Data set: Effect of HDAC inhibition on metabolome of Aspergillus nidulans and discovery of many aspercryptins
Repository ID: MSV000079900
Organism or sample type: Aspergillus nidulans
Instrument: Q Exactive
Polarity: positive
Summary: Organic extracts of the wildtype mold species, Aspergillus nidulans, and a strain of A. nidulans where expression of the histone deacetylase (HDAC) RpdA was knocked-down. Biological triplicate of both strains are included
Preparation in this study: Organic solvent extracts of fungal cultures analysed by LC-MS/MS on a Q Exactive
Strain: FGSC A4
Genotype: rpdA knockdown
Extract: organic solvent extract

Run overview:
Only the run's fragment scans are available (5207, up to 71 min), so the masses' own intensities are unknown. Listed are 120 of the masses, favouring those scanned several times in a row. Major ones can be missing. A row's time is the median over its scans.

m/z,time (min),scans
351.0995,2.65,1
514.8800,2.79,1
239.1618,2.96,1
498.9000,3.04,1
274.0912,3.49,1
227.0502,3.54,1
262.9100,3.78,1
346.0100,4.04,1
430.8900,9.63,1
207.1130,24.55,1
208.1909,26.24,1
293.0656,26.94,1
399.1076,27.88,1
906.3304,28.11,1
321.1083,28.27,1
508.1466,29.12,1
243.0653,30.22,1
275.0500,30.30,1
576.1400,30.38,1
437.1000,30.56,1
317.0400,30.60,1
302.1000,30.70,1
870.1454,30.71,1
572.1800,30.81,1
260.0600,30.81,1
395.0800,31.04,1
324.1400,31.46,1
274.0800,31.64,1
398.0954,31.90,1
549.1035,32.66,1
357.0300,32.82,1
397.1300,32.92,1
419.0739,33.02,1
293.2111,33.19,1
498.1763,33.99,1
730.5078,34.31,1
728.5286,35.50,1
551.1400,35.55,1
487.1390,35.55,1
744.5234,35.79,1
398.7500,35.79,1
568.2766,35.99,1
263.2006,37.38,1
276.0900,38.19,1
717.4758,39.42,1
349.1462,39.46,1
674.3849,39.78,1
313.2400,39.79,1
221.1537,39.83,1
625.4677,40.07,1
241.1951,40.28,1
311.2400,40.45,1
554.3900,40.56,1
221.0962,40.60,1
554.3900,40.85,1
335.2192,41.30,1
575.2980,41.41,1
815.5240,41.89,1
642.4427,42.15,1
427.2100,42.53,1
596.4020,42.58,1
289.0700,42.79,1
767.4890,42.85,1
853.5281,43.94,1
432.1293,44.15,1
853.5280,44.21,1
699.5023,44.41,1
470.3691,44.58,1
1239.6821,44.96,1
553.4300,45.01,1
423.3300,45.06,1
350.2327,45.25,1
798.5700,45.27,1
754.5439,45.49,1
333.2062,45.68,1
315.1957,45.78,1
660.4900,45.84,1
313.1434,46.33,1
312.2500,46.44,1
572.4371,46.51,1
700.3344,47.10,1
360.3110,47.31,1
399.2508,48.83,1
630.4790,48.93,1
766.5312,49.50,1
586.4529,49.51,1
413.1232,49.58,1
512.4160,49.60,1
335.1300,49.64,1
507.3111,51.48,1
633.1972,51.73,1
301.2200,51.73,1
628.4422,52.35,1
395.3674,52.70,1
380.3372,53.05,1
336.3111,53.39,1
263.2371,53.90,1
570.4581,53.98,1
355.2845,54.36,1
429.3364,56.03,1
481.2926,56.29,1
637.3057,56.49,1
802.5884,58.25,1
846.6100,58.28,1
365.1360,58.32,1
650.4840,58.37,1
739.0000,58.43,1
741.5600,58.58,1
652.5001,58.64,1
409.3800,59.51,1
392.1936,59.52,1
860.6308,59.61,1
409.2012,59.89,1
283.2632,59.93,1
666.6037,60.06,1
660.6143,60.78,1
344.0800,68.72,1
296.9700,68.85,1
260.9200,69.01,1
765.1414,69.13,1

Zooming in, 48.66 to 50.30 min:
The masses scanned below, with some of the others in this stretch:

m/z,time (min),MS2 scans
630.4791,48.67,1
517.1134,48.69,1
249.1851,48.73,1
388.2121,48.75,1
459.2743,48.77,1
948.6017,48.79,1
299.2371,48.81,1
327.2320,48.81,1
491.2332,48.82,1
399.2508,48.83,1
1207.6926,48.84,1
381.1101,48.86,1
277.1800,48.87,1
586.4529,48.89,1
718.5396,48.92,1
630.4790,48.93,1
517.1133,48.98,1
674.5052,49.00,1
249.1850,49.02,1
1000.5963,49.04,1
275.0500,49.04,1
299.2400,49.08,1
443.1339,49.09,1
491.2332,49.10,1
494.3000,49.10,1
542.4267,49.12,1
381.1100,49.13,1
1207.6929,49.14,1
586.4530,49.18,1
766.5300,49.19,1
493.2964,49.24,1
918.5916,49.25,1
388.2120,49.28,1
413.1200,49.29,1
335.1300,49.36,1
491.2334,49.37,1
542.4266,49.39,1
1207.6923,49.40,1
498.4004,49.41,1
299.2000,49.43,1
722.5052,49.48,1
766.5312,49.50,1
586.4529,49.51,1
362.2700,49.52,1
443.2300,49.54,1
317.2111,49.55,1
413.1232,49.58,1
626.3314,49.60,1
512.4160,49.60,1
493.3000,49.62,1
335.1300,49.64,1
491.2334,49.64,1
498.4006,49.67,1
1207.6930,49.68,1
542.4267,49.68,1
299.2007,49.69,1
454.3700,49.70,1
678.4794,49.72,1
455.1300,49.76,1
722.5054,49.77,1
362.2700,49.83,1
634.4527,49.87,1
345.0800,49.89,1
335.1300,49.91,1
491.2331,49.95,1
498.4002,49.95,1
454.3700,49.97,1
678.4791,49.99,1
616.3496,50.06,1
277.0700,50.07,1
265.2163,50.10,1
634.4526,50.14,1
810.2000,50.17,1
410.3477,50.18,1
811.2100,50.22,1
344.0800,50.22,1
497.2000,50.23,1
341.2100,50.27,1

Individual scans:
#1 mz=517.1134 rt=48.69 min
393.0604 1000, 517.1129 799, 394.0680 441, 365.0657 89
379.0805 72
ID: Likely formula C28H20O10 ([M+H]+, ion C28H21O10+).
Assigned peaks:
365.0657 C20H13O7+
379.0805 C21H15O7+
393.0604 C21H13O8+
394.0680 C21H14O8+•
517.1129 precursor

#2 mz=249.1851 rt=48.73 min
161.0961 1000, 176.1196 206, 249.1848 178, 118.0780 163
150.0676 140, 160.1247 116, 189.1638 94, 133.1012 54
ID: Ion formula probably C16H25O2+.
Assigned peaks:
118.0780 C9H10+•
133.1012 C10H13+
150.0676 C9H10O2+•
160.1247 C12H16+•
161.0961 C11H13O+ (loss of C5H12O)
176.1196 C12H16O+•
189.1638 C14H21+ (loss of C2H4O2)
249.1848 precursor

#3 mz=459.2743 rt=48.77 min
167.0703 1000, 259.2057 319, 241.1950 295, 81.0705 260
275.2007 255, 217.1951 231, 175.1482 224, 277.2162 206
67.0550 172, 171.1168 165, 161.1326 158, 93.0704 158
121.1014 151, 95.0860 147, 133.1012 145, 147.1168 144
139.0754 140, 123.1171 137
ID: Ion formula C27H39O6+; adduct and structure open.
Assigned peaks:
67.0550 C5H7+
81.0705 C6H9+
93.0704 C7H9+
95.0860 C7H11+
121.1014 C9H13+
123.1171 C9H15+
133.1012 C10H13+
139.0754 C8H11O2+
147.1168 C11H15+
161.1326 C12H17+
167.0703 C9H11O3+
171.1168 C13H15+
175.1482 C13H19+
217.1951 C16H25+
241.1950 C18H25+
259.2057 C18H27O+
275.2007 C18H27O2+
277.2162 C18H29O2+

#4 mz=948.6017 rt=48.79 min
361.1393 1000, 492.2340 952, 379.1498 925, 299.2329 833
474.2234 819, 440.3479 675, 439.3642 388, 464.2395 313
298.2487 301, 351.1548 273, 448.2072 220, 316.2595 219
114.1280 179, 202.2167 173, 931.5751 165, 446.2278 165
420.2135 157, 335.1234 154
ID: Neutral losses: NH3 to 931.5751. Fragments with one fitting formula: 114.1280 C7H16N+. Formula: undetermined. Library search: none.

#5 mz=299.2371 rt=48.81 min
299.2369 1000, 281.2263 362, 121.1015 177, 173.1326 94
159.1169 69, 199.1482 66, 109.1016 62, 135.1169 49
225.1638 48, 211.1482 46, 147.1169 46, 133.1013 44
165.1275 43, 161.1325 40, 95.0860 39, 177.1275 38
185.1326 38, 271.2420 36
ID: Ion formula C21H31O+; adduct and structure open. Likely class: Steroids and steroid derivatives.
Assigned peaks:
95.0860 C7H11+
109.1016 C8H13+
121.1015 C9H13+
133.1013 C10H13+
135.1169 C10H15+
147.1169 C11H15+
159.1169 C12H15+
161.1325 C12H17+
165.1275 C11H17O+
173.1326 C13H17+
177.1275 C12H17O+
185.1326 C14H17+
199.1482 C15H19+
211.1482 C16H19+ (loss of C5H12O)
225.1638 C17H21+ (loss of C4H10O)
271.2420 C20H31+ (loss of CO)
281.2263 C21H29+ (loss of H2O)
299.2369 precursor

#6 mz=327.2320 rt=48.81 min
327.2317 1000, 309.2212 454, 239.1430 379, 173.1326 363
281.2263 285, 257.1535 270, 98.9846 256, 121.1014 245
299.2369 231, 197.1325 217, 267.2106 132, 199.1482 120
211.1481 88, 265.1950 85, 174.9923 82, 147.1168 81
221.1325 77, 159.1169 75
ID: Ion formula C22H31O2+; adduct and structure open.
Assigned peaks:
121.1014 C9H13+
147.1168 C11H15+
159.1169 C12H15+
173.1326 C13H17+
197.1325 C15H17+
199.1482 C15H19+
211.1481 C16H19+
239.1430 C17H19O+ (loss of C5H12O)
257.1535 C17H21O2+ (loss of C5H10)
265.1950 C20H25+ (loss of C2H6O2)
267.2106 C20H27+ (loss of C2H4O2)
281.2263 C21H29+ (loss of CH2O2)
299.2369 C21H31O+ (loss of CO)
309.2212 C22H29O+ (loss of H2O)
327.2317 precursor

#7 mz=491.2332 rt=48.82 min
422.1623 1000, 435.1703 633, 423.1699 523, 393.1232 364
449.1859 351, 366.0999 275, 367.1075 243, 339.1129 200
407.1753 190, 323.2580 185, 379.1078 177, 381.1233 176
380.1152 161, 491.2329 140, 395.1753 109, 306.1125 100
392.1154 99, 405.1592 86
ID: Ion formula C32H31N2O3+; adduct and structure open. Likely class: Prenol lipids.
Assigned peaks:
306.1125 C19H16NO3+
339.1129 C22H15N2O2+
366.0999 C23H14N2O3+•
367.1075 C23H15N2O3+
379.1078 C24H15N2O3+
380.1152 C24H16N2O3+•
381.1233 C24H17N2O3+
393.1232 C25H17N2O3+ (loss of C7H14)
395.1753 C26H23N2O2+ (loss of C6H8O)
405.1592 C27H21N2O2+ (loss of C5H10O)
407.1753 C27H23N2O2+ (loss of C5H8O)
422.1623 C27H22N2O3+•
423.1699 C27H23N2O3+ (loss of C5H8)
435.1703 C28H23N2O3+ (loss of C4H8)
449.1859 C29H25N2O3+ (loss of C3H6)
491.2329 precursor

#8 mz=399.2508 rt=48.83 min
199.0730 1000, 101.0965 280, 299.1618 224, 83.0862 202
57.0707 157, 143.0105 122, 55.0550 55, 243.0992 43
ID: Putatively Tri(butoxyethyl)phosphate (C18H39O7P, [M+H]+): CCCCOCCOP(=O)(OCCOCCCC)OCCOCCCC. Belongs to Organic acids and derivatives / Organic phosphoric acids and derivatives.
Assigned peaks:
57.0707 C4H9+
83.0862 C6H11+
101.0965 C6H13O+
143.0105 C2H8O5P+
199.0730 C6H16O5P+
243.0992 C8H20O6P+
299.1618 C12H28O6P+

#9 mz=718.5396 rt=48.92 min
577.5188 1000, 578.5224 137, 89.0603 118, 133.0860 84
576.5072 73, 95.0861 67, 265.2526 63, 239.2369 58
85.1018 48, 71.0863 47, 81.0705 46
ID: phosphatidylethanolamine; PE 34:1; C39H76NO8P; [M+H]+. Sum composition; the individual chains are not resolved.
Assigned peaks:
71.0863 C5H11+
81.0705 C6H9+
85.1018 C6H13+
95.0861 C7H11+
239.2369 C16H31O+
265.2526 C18H33O+
577.5188 C37H69O4+

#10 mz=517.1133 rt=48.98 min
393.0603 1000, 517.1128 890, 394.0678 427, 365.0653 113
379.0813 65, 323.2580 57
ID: Likely formula C28H20O10 ([M+H]+, ion C28H21O10+).
Assigned peaks:
365.0653 C20H13O7+
379.0813 C21H15O7+
393.0603 C21H13O8+
394.0678 C21H14O8+•
517.1128 precursor

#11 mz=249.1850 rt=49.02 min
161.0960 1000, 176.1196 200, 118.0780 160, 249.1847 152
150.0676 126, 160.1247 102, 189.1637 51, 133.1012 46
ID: Ion formula C16H25O2+; adduct and structure open.
Assigned peaks:
118.0780 C9H10+•
133.1012 C10H13+
150.0676 C9H10O2+•
160.1247 C12H16+•
161.0960 C11H13O+ (loss of C5H12O)
176.1196 C12H16O+•
189.1637 C14H21+ (loss of C2H4O2)
249.1847 precursor

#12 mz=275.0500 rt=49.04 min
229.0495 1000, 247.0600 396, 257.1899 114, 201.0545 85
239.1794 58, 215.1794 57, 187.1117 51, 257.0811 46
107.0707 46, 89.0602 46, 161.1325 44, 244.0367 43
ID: Reads as metal adduct ion.

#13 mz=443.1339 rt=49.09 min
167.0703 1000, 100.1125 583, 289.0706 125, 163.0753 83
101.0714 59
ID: Ion formula C23H23O9+; adduct and structure open.
Assigned peaks:
163.0753 C10H11O2+
167.0703 C9H11O3+
289.0706 C15H13O6+

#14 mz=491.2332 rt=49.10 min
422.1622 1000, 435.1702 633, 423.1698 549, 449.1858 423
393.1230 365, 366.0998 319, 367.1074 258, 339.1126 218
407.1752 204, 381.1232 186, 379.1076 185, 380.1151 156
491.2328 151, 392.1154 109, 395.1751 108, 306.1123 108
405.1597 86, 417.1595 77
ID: Ion formula C32H31N2O3+; adduct and structure open. Likely class: Prenol lipids.
Assigned peaks:
306.1123 C19H16NO3+
339.1126 C22H15N2O2+
366.0998 C23H14N2O3+•
367.1074 C23H15N2O3+
379.1076 C24H15N2O3+
380.1151 C24H16N2O3+•
381.1232 C24H17N2O3+
392.1154 C25H16N2O3+•
393.1230 C25H17N2O3+ (loss of C7H14)
395.1751 C26H23N2O2+ (loss of C6H8O)
405.1597 C27H21N2O2+ (loss of C5H10O)
407.1752 C27H23N2O2+ (loss of C5H8O)
417.1595 C28H21N2O2+ (loss of C4H10O)
422.1622 C27H22N2O3+•
423.1698 C27H23N2O3+ (loss of C5H8)
435.1702 C28H23N2O3+ (loss of C4H8)
449.1858 C29H25N2O3+ (loss of C3H6)
491.2328 precursor

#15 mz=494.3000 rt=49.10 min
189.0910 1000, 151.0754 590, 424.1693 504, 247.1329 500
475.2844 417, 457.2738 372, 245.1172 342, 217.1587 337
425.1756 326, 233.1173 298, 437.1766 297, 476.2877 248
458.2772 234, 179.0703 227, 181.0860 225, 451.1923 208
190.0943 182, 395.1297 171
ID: Formula: undetermined. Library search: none.

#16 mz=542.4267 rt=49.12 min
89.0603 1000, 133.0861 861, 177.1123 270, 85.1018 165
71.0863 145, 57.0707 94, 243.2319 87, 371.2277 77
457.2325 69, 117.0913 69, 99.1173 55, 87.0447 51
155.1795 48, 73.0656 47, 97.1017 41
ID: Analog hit: Polidocanol | CCCCCCCCCCCCOCCOCCOCCOCCOCCOCCOCCOCCOCCO | [M+NH4]+ | delta -58.0419 | -C3H6O. That gives C27H56O9 ([M+NH4]+).
Assigned peaks:
57.0707 C4H9+
71.0863 C5H11+
73.0656 C4H9O+
85.1018 C6H13+
87.0447 C4H7O2+
89.0603 C4H9O2+
97.1017 C7H13+
99.1173 C7H15+
117.0913 C6H13O2+
133.0861 C6H13O3+
155.1795 C11H23+
177.1123 C8H17O4+
243.2319 C15H31O2+
371.2277 C16H35O9+

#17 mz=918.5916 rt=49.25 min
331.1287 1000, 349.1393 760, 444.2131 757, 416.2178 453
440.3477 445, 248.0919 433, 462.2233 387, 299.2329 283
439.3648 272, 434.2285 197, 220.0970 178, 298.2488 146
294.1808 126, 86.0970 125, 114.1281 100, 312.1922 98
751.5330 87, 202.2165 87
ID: Fragments with one fitting formula: 114.1281 C7H16N+, 86.0970 C5H12N+. Formula: undetermined. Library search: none.

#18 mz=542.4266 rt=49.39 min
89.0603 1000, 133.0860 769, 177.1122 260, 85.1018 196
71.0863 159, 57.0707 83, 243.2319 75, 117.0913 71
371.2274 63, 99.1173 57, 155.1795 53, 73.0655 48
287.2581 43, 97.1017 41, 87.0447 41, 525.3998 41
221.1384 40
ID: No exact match. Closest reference: Polidocanol, CCCCCCCCCCCCOCCOCCOCCOCCOCCOCCOCCOCCOCCO ([M+NH4]+ 600.4681), shifted by -58.0419 (-C3H6O). Likely C27H56O9, observed as [M+NH4]+.
Assigned peaks:
57.0707 C4H9+
71.0863 C5H11+
73.0655 C4H9O+
85.1018 C6H13+
87.0447 C4H7O2+
89.0603 C4H9O2+
97.1017 C7H13+
99.1173 C7H15+
117.0913 C6H13O2+
133.0860 C6H13O3+
155.1795 C11H23+
177.1122 C8H17O4+
221.1384 C10H21O5+
243.2319 C15H31O2+
371.2274 C16H35O9+
525.3998 C27H57O9+ (loss of NH3)

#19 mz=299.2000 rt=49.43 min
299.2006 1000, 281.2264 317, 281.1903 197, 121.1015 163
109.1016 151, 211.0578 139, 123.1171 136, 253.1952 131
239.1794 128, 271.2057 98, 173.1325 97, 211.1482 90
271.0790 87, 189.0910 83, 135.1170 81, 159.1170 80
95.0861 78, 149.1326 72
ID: Ion formula C20H27O2+; adduct and structure open.
Assigned peaks:
95.0861 C7H11+
109.1016 C8H13+
121.1015 C9H13+
123.1171 C9H15+
135.1170 C10H15+
149.1326 C11H17+
159.1170 C12H15+
173.1325 C13H17+
189.0910 C12H13O2+
211.1482 C16H19+ (loss of C4H8O2)
239.1794 C18H23+ (loss of C2H4O2)
253.1952 C19H25+ (loss of CH2O2)
271.2057 C19H27O+ (loss of CO)
281.1903 C20H25O+ (loss of H2O)
299.2006 precursor

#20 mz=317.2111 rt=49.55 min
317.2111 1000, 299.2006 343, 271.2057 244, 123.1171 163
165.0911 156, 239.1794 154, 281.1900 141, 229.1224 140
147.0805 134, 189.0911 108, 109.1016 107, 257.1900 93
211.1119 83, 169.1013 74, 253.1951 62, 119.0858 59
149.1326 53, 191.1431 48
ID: Ion formula C20H29O3+; adduct and structure open.
Assigned peaks:
109.1016 C8H13+
119.0858 C9H11+
123.1171 C9H15+
147.0805 C10H11O+
149.1326 C11H17+
165.0911 C10H13O2+
169.1013 C13H13+
189.0911 C12H13O2+
191.1431 C13H19O+
229.1224 C15H17O2+ (loss of C5H12O)
239.1794 C18H23+ (loss of C2H6O3)
253.1951 C19H25+ (loss of CH2O2 + H2O)
257.1900 C18H25O+ (loss of C2H4O2)
271.2057 C19H27O+ (loss of CH2O2)
281.1900 C20H25O+ (loss of 2 H2O)
299.2006 C20H27O2+ (loss of H2O)
317.2111 precursor

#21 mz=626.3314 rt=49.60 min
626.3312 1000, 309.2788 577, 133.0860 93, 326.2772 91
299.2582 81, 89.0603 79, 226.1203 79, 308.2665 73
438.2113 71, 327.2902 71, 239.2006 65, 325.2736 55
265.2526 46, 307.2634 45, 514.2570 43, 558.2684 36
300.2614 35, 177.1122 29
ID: Ion formula probably C34H45N5NaO5+. This ion alone may not settle the call.
Assigned peaks:
239.2006 C15H27O2+
265.2526 C18H33O+
299.2582 C18H35O3+
307.2634 C20H35O2+
327.2902 C20H39O3+
438.2113 C21H29N5NaO4+
558.2684 C29H37N5NaO5+ (loss of C5H8)
626.3312 precursor

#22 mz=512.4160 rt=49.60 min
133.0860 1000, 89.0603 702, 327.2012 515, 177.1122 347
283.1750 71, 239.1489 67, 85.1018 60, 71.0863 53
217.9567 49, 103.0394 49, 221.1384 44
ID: Likely formula C26H54O8 ([M+NH4]+, ion C26H58NO8+). Likely class: Organooxygen compounds.
Assigned peaks:
71.0863 C5H11+
85.1018 C6H13+
89.0603 C4H9O2+
103.0394 C4H7O3+
133.0860 C6H13O3+
177.1122 C8H17O4+
221.1384 C10H21O5+
239.1489 C10H23O6+
283.1750 C12H27O7+
327.2012 C14H31O8+

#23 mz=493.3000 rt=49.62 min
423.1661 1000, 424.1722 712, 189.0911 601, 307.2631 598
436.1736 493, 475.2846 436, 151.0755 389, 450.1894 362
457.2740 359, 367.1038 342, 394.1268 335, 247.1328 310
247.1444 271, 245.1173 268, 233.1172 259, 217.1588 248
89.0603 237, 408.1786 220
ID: Fragments with one fitting formula: 89.0603 C4H9O2+. Commonly read as 89.0603 (polyethylene glycol unit), though other structures fit. Formula: undetermined. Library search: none.

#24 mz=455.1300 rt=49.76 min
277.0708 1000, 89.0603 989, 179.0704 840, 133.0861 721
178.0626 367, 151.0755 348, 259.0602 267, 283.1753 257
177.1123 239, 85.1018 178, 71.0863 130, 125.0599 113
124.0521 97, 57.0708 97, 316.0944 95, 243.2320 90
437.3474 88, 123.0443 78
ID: Fragments with one fitting formula: 89.0603 C4H9O2+, 85.1018 C6H13+, 71.0863 C5H11+, 57.0708 C4H9+. Commonly read as 89.0603 (polyethylene glycol unit), though other structures fit. Formula candidates: C22H24NaO9+, score 0.20; C17H28O12P+, score 0.13. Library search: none.

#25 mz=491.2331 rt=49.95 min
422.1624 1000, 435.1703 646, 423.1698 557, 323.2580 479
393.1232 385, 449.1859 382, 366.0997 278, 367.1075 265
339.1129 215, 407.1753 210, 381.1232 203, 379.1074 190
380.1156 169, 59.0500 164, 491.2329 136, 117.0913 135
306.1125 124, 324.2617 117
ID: Ion formula C32H31N2O3+; adduct and structure open. Likely class: Prenol lipids.
Assigned peaks:
59.0500 C3H7O+
117.0913 C6H13O2+
306.1125 C19H16NO3+
339.1129 C22H15N2O2+
366.0997 C23H14N2O3+•
367.1075 C23H15N2O3+
379.1074 C24H15N2O3+
380.1156 C24H16N2O3+•
381.1232 C24H17N2O3+
393.1232 C25H17N2O3+ (loss of C7H14)
407.1753 C27H23N2O2+ (loss of C5H8O)
422.1624 C27H22N2O3+•
423.1698 C27H23N2O3+ (loss of C5H8)
435.1703 C28H23N2O3+ (loss of C4H8)
449.1859 C29H25N2O3+ (loss of C3H6)
491.2329 precursor

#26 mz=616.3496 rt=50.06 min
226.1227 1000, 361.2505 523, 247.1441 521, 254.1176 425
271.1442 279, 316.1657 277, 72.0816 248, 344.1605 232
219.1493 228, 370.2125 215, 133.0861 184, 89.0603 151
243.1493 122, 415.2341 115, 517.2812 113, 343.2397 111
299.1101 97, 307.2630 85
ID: Fragments with one fitting formula: 89.0603 C4H9O2+, 72.0816 C4H10N+. Commonly read as 89.0603 (polyethylene glycol unit), though other structures fit. Formula: undetermined. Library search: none.

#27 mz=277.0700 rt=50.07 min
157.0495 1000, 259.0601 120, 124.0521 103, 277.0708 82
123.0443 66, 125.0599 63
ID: Ion formula probably C14H13O6+.
Assigned peaks:
123.0443 C7H7O2+
124.0521 C7H8O2+•
125.0599 C7H9O2+
157.0495 C7H9O4+
259.0601 C14H11O5+ (loss of H2O)
277.0708 precursor

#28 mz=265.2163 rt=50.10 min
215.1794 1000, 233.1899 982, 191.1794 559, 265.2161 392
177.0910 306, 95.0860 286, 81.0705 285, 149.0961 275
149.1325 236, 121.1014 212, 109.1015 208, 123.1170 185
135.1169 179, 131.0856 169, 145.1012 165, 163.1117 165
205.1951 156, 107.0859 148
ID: Ion formula C17H29O2+; adduct and structure open.
Assigned peaks:
81.0705 C6H9+
95.0860 C7H11+
107.0859 C8H11+
109.1015 C8H13+
121.1014 C9H13+
123.1170 C9H15+
131.0856 C10H11+
135.1169 C10H15+
145.1012 C11H13+
149.0961 C10H13O+
149.1325 C11H17+
163.1117 C11H15O+
191.1794 C14H23+ (loss of C3H6O2)
205.1951 C15H25+ (loss of C2H4O2)
215.1794 C16H23+
233.1899 C16H25O+ (loss of CH4O)
265.2161 precursor

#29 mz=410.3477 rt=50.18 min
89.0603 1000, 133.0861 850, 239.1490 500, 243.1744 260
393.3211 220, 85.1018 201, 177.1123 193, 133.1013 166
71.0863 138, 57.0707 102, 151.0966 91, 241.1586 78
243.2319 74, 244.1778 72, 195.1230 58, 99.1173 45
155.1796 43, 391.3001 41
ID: Likely formula C21H44O6 ([M+NH4]+, ion C21H48NO6+). Likely class: Organooxygen compounds.
Assigned peaks:
57.0707 C4H9+
71.0863 C5H11+
85.1018 C6H13+
99.1173 C7H15+
133.1013 C10H13+
151.0966 C6H15O4+
155.1796 C11H23+
195.1230 C8H19O5+
239.1490 C10H23O6+
393.3211 C21H45O6+ (loss of NH3)
Possible structures for C21H44O6 [M+NH4]+ (probability):
2-[2-[2-[2-(2-undecoxyethoxy)ethoxy]ethoxy]ethoxy]ethanol, CCCCCCCCCCCOCCOCCOCCOCCOCCO (22%)
CCCCCCCCCC(C)OCCOCCOCCOCCOCCO (13%)
not listed (65%)

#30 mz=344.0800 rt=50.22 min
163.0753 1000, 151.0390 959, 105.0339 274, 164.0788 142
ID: Formula candidates: C16H15N3O4P+, score 0.10. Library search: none.

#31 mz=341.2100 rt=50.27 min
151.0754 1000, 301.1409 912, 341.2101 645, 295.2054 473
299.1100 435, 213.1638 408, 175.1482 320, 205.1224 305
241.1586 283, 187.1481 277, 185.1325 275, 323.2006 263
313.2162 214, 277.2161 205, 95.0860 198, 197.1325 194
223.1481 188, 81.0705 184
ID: Ion formula C22H29O3+; adduct and structure open.
Assigned peaks:
81.0705 C6H9+
95.0860 C7H11+
151.0754 C9H11O2+
175.1482 C13H19+
185.1325 C14H17+
187.1481 C14H19+
197.1325 C15H17+
205.1224 C13H17O2+
213.1638 C16H21+
223.1481 C17H19+
241.1586 C17H21O+
295.2054 C21H27O+ (loss of CH2O2)
313.2162 C21H29O2+ (loss of CO)
323.2006 C22H27O2+ (loss of H2O)
341.2101 precursor

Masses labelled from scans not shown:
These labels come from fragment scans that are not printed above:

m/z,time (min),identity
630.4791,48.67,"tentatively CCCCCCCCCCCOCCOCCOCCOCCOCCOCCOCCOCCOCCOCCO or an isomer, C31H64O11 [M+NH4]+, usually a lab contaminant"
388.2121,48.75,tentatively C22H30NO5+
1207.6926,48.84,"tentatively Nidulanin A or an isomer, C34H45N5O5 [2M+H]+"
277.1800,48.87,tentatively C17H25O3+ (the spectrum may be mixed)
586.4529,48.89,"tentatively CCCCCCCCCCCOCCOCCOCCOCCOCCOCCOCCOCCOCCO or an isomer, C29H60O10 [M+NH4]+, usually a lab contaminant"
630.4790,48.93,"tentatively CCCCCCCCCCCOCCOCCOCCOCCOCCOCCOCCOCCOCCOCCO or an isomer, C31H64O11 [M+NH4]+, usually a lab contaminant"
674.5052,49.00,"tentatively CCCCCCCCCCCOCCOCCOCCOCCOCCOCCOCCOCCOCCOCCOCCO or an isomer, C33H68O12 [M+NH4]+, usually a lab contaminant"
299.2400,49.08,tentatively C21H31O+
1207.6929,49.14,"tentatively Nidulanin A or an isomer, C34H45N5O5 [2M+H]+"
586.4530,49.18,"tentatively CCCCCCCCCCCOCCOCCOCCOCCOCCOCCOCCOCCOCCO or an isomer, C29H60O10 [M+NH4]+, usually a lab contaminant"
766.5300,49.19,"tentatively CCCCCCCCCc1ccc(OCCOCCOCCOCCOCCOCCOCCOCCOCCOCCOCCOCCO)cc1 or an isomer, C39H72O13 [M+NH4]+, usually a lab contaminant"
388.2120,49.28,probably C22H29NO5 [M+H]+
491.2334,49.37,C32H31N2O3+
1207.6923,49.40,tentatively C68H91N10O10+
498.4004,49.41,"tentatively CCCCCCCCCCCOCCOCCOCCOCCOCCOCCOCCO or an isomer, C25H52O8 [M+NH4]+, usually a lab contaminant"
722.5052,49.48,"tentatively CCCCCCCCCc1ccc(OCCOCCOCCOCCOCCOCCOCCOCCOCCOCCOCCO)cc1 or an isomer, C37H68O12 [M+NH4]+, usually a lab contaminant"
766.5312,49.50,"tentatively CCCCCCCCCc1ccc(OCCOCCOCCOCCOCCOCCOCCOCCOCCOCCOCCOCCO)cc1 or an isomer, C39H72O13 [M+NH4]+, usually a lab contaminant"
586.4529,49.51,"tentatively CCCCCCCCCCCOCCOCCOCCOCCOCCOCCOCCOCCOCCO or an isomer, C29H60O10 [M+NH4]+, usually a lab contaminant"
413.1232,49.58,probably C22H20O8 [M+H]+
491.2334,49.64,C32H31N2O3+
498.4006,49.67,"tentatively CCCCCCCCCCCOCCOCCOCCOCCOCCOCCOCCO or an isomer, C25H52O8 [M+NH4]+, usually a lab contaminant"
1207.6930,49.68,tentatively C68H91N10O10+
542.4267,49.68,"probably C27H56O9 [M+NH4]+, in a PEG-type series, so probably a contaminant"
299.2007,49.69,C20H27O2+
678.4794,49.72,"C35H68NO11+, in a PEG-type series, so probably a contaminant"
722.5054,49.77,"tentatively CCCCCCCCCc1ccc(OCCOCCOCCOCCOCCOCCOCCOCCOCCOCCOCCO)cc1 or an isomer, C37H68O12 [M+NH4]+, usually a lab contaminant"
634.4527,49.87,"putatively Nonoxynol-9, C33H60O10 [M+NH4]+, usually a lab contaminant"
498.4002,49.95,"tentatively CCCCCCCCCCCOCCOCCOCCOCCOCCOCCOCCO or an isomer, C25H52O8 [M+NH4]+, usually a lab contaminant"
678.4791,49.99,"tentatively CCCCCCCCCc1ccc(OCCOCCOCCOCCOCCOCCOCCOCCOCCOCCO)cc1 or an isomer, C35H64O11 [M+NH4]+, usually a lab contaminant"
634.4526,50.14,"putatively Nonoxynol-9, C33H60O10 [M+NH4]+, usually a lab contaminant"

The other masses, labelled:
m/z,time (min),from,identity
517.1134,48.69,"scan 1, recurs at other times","probably C28H20O10 [M+H]+ (perhaps background, or a peak's tail)"
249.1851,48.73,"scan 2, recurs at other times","tentatively C16H25O2+ (perhaps background, or a peak's tail)"
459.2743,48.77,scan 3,C27H39O6+
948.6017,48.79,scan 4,unknown
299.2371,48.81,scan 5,C21H31O+
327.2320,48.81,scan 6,C22H31O2+
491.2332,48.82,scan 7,C32H31N2O3+
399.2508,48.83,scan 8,"putatively Tri(butoxyethyl)phosphate, C18H39O7P [M+H]+, usually a lab contaminant"
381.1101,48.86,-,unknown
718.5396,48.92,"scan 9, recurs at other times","PE 34:1, C39H76NO8P [M+H]+ (perhaps background, or a peak's tail)"
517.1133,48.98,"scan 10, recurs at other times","probably C28H20O10 [M+H]+ (perhaps background, or a peak's tail)"
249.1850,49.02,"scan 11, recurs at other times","C16H25O2+ (perhaps background, or a peak's tail)"
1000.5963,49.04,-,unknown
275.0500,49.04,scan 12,probably a metal adduct ion
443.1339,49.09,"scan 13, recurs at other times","C23H23O9+ (perhaps background, or a peak's tail)"
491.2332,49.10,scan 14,C32H31N2O3+
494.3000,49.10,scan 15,unknown
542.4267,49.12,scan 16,"probably C27H56O9 [M+NH4]+, in a PEG-type series, so probably a contaminant"
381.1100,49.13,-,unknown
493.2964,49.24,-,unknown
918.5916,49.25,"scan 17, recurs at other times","unknown (perhaps background, or a peak's tail)"
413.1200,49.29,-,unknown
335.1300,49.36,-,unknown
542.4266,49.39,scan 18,"probably C27H56O9 [M+NH4]+, in a PEG-type series, so probably a contaminant"
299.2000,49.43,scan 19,C20H27O2+
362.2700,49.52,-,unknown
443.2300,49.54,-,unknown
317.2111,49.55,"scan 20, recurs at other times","C20H29O3+ (perhaps background, or a peak's tail)"
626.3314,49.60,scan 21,tentatively C34H45N5NaO5+
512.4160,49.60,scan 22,probably C26H54O8 [M+NH4]+
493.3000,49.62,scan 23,unknown
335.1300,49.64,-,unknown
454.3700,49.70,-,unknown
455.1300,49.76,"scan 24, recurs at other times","unknown (perhaps background, or a peak's tail)"
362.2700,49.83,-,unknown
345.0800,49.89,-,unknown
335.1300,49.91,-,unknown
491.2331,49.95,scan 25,C32H31N2O3+
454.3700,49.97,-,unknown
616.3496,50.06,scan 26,unknown
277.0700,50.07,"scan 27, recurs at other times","tentatively C14H13O6+ (perhaps background, or a peak's tail)"
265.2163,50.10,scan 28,C17H29O2+
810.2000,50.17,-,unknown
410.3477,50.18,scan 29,probably C21H44O6 [M+NH4]+
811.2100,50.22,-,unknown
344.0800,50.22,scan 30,unknown
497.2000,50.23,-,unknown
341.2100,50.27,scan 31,C22H29O3+